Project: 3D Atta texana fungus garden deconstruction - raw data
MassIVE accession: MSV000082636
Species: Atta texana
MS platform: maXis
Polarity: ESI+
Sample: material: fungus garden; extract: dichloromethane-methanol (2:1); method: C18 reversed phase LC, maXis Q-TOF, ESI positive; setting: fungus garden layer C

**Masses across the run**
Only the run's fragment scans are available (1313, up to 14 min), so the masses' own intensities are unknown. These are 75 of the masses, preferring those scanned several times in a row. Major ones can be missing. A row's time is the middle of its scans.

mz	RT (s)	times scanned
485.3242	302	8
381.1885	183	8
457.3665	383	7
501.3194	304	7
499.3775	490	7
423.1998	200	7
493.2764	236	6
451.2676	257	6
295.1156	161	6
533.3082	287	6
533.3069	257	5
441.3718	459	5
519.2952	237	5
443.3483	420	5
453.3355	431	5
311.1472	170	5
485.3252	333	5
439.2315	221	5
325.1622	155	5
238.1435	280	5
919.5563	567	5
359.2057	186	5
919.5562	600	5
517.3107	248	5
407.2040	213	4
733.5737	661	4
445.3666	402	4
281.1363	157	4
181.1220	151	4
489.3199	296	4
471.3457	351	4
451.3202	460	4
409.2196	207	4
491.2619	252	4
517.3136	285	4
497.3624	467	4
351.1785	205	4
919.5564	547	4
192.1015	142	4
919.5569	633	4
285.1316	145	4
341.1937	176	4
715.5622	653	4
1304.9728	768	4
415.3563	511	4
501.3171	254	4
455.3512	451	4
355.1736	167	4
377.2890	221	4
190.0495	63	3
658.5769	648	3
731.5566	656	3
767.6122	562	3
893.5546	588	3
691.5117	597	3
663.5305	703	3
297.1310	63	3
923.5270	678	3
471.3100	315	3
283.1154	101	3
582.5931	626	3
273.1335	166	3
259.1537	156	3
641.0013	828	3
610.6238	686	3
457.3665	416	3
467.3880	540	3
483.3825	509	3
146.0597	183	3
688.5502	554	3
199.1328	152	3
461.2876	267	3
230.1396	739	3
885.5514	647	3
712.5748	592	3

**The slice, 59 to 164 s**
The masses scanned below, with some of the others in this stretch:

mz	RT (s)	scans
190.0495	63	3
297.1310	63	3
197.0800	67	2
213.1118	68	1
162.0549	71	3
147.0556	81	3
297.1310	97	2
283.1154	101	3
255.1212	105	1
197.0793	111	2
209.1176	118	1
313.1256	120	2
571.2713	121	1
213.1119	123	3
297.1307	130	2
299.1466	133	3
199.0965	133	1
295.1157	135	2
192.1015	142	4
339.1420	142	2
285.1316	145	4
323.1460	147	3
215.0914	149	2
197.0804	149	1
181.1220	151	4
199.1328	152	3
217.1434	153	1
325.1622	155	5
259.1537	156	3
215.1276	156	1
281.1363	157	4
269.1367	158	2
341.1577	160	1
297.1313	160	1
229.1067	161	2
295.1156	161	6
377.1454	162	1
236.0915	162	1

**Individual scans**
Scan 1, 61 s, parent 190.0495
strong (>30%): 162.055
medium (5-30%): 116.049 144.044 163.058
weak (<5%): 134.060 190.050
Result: Ion formula C10H8NO3+; adduct and structure open. (p = 1.00). Class: Quinolines and derivatives.
Peak formulas, by exact mass:
- 190.050 C10H8NO3+ precursor
- 162.055 C9H8NO2+ (loss of CO)
- 144.044 C9H6NO+ (loss of CH2O2)
- 116.049 C8H6N+ (loss of C2H2O3)

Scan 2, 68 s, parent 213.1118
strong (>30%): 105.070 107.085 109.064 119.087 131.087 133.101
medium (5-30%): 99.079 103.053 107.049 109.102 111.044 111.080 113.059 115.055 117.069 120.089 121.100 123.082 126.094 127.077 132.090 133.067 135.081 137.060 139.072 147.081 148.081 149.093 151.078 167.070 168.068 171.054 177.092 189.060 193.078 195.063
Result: Ion formula C11H17O4+; adduct and structure open. (p = 0.98).
Peak formulas, by exact mass:
- 177.092 C11H13O2+ (loss of 2 H2O)
- 167.070 C9H11O3+ (loss of C2H6O)
- 147.081 C10H11O+
- 137.060 C8H9O2+ (loss of C3H8O2)
- 135.081 C9H11O+ (loss of C2H6O3)
- 117.069 C9H9+
- 115.055 C9H7+
- 113.059 C6H9O2+ (loss of C5H8O2)
- 111.080 C7H11O+ (loss of C4H6O3)
- 111.044 C6H7O2+ (loss of C5H10O2)
- 109.064 C7H9O+ (loss of C4H8O3)
- 107.085 C8H11+ (loss of C3H6O4)
- 107.049 C7H7O+ (loss of C4H10O3)
- 105.070 C8H9+ (loss of C3H8O4)

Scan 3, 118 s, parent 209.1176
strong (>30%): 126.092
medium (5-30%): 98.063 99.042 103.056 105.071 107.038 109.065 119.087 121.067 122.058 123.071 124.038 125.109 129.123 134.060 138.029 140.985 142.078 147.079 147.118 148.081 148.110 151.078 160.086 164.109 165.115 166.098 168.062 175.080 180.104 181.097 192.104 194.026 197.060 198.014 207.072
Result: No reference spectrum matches. Formula: undetermined. Small ions: 109.065 C7H9O+.

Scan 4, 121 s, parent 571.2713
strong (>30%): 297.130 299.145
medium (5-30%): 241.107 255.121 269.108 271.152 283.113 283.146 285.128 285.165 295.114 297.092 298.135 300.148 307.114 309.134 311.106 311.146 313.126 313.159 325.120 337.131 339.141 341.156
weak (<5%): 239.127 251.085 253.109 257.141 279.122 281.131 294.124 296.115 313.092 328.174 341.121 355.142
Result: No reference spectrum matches. Tentative formulas, best first: C26H44NaO12+ 0.19.

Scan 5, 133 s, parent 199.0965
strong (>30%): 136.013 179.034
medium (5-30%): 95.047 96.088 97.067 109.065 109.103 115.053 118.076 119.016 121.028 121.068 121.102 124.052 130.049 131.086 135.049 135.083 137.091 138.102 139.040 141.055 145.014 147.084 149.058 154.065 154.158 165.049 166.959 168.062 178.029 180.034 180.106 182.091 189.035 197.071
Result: Best ion formula, uncertain: C10H15O4+. This scan alone may not settle the call. Some main peaks are unassigned, so the spectrum may be mixed.

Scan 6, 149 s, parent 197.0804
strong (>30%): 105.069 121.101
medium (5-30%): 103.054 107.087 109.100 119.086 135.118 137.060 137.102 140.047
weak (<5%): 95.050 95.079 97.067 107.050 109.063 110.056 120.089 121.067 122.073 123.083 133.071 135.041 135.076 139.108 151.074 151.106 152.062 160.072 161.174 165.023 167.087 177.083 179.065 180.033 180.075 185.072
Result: Ion formula C10H13O4+; adduct and structure open. (p = 0.99).
Peak formulas, by exact mass:
- 151.074 C9H11O2+ (loss of CH2O2)
- 137.060 C8H9O2+ (loss of C2H4O2)
- 119.086 C9H11+ (loss of CH2O4)
- 105.069 C8H9+ (loss of C2H4O4)
- 103.054 C8H7+ (loss of C2H6O4)
- 95.050 C6H7O+ (loss of C4H6O3)

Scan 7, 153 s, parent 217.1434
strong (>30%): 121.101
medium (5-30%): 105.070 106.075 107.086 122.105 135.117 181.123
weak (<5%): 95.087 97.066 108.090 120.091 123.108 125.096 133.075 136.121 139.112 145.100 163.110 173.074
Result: Ion formula C11H21O4+; adduct and structure open. Another ion of the same compound would help confirm this. (p = 0.97).
Peak formulas, by exact mass:
- 181.123 C11H17O2+ (loss of 2 H2O)
- 135.117 C10H15+
- 107.086 C8H11+
- 105.070 C8H9+

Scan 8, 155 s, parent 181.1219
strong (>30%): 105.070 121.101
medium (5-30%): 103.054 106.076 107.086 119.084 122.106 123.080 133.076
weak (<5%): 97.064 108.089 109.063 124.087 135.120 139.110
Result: Ion formula C11H17O2+; adduct and structure open. (p = 0.99).
Peak formulas, by exact mass:
- 123.080 C8H11O+ (loss of C3H6O)
- 119.084 C9H11+ (loss of C2H6O2)
- 107.086 C8H11+ (loss of C3H6O2)
- 105.070 C8H9+ (loss of C3H8O2)
- 103.054 C8H7+
- 97.064 C6H9O+ (loss of C5H8O)

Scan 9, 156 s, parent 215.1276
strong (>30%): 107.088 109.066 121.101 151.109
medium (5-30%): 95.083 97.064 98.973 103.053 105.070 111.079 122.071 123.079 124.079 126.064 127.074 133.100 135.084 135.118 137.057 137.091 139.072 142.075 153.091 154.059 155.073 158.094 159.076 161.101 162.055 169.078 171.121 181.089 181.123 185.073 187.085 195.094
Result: Best ion formula, uncertain: C11H19O4+. Some main peaks are unassigned, so the spectrum may be mixed.

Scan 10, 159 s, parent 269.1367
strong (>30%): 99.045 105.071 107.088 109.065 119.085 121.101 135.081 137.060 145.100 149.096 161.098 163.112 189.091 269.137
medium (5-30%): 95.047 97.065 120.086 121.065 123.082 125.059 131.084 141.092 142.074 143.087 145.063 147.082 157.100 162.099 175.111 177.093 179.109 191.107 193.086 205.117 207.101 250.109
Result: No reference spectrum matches. Formula: undetermined. Small ions: 163.112 C11H15O+, 135.081 C9H11O+, 121.065 C8H9O+, 119.085 C9H11+, 109.065 C7H9O+, 99.045 C5H7O2+, 97.065 C6H9O+.

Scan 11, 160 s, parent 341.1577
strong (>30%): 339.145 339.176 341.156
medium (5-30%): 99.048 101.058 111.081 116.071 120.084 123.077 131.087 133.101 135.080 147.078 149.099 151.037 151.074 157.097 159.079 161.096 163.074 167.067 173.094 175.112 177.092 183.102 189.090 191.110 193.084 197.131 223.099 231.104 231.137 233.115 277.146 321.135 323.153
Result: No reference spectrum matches. Formula: undetermined. Precursor loses C6H12O6 to 161.096. Small ions: 135.080 C9H11O+, 116.071 C5H10NO2+, 111.081 C7H11O+.

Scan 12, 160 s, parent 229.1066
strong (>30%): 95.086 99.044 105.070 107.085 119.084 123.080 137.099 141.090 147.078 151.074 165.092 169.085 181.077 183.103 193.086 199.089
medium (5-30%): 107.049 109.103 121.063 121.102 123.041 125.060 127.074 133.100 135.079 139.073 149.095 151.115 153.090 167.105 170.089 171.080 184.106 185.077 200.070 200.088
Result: Ion C11H17O5+, likely [M+H]+ of C11H16O5; structure open.

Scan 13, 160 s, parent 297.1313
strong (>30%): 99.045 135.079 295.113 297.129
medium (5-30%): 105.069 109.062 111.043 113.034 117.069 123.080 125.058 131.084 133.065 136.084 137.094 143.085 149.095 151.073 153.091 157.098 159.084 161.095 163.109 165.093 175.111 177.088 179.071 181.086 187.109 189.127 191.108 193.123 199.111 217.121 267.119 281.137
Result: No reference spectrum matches. Formula: undetermined. Precursor loses C6H10O4 to 151.073, C6H10O5 to 135.079. Small ions: 143.085 C11H11+, 117.069 C9H9+, 113.034 C4H5N2O2+, 99.045 C5H7O2+.

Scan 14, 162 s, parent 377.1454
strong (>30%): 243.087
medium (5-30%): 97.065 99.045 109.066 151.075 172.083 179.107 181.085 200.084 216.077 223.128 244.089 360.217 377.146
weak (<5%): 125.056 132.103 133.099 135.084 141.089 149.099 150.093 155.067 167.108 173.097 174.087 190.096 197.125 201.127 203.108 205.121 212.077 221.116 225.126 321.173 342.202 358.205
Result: [M+H]+ of C17H20N4O6; best candidate, uncertain: Riboflavin, Cc1cc2nc3c(=O)[nH]c(=O)nc-3n(CC(O)C(O)C(O)CO)c2cc1C. (p = 0.61). Class: Pteridines and derivatives.
Peak formulas, by exact mass:
- 377.146 C17H21N4O6+ precursor
- 221.116 C13H17O3+ (loss of C4H4N4O3)
- 216.077 C11H10N3O2+ (loss of C6H11NO4)
- 201.127 C14H17O+ (loss of C3H4N4O5)
- 190.096 C10H12N3O+ (loss of C7H9NO5)
- 181.085 C10H13O3+ (loss of C7H8N4O3)
- 179.107 C11H15O2+ (loss of C6H6N4O4)
- 151.075 C9H11O2+
- 132.103 C6H14NO2+
- 109.066 C7H9O+
- 99.045 C5H7O2+
- 97.065 C6H9O+
Structure candidates for C17H20N4O6 [M+H]+, most likely first:
- 0.61 Riboflavin, Cc1cc2nc3c(=O)[nH]c(=O)nc-3n(CC(O)C(O)C(O)CO)c2cc1C
- 0.07 Cc1ccc2c(nc3c(=O)[nH]c(=O)nc-3n2CC(O)C(O)C(O)CO)c1C
- 0.32 other

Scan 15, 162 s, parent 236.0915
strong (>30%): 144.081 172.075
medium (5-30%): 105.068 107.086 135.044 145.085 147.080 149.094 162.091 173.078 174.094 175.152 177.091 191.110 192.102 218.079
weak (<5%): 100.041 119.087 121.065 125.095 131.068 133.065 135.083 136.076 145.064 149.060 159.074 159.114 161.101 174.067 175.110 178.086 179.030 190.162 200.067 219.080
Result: Ion C12H14NO4+, likely [M+H]+ of C12H13NO4; structure open. (p = 0.72).
Peak formulas, by exact mass:
- 192.102 C11H14NO2+ (loss of CO2)
- 178.086 C10H12NO2+ (loss of C2H2O2)
- 177.091 C11H13O2+ (loss of CHNO2)
- 172.075 C11H10NO+ (loss of CH2O2 + H2O)
- 162.091 C10H12NO+ (loss of C2H2O3)
- 147.080 C10H11O+ (loss of C2H3NO3)
- 144.081 C10H10N+ (loss of C2H4O4)
- 135.044 C8H7O2+ (loss of C4H7NO2)
- 107.086 C8H11+ (loss of C4H3NO4)
Structure candidates for C12H13NO4 [M+H]+, most likely first:
- 0.14 2-(3-hydroxy-1,3-dimethyl-2-oxoindol-5-yl)acetic acid, CN1C(=O)C(C)(O)c2cc(CC(=O)O)ccc21
- 0.86 other

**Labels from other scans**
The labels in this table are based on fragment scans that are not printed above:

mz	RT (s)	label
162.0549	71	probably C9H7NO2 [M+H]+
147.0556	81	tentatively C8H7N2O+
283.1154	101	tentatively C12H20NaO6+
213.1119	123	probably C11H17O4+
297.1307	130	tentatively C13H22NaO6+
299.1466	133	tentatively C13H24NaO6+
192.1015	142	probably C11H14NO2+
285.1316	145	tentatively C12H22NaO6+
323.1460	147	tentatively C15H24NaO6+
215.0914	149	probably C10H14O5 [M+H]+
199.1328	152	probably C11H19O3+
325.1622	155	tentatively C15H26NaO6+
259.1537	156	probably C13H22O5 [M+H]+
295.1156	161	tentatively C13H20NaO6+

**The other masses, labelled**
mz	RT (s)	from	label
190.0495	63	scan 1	C10H8NO3+
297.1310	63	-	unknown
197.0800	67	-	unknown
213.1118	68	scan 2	C11H17O4+
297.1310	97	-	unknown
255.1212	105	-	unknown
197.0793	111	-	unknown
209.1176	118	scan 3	unknown
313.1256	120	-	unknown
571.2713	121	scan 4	unknown
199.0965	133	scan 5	tentatively C10H15O4+ (the spectrum may be mixed)
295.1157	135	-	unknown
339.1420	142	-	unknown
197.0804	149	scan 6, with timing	probably [M+H-H2O]+ of the molecule that gives 215.0914 (C10H14O5)
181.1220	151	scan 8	C11H17O2+
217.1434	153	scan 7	probably C11H21O4+
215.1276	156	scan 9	tentatively C11H19O4+ (the spectrum may be mixed)
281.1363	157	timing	probably [M+Na]+ of the molecule that gives 259.1537 (C13H22O5)
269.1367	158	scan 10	unknown
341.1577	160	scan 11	unknown
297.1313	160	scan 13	unknown
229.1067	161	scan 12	probably C11H16O5 [M+H]+
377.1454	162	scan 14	tentatively Riboflavin, C17H20N4O6 [M+H]+
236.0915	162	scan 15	probably C12H13NO4 [M+H]+

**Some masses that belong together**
- At 149 s, 2 masses probably come from one molecule, C10H14O5: 215.0914 [M+H]+ and 197.0804 [M+H-H2O]+.
- At 156 s, 2 masses probably come from one molecule, C13H22O5: 259.1537 [M+H]+ and 281.1363 [M+Na]+.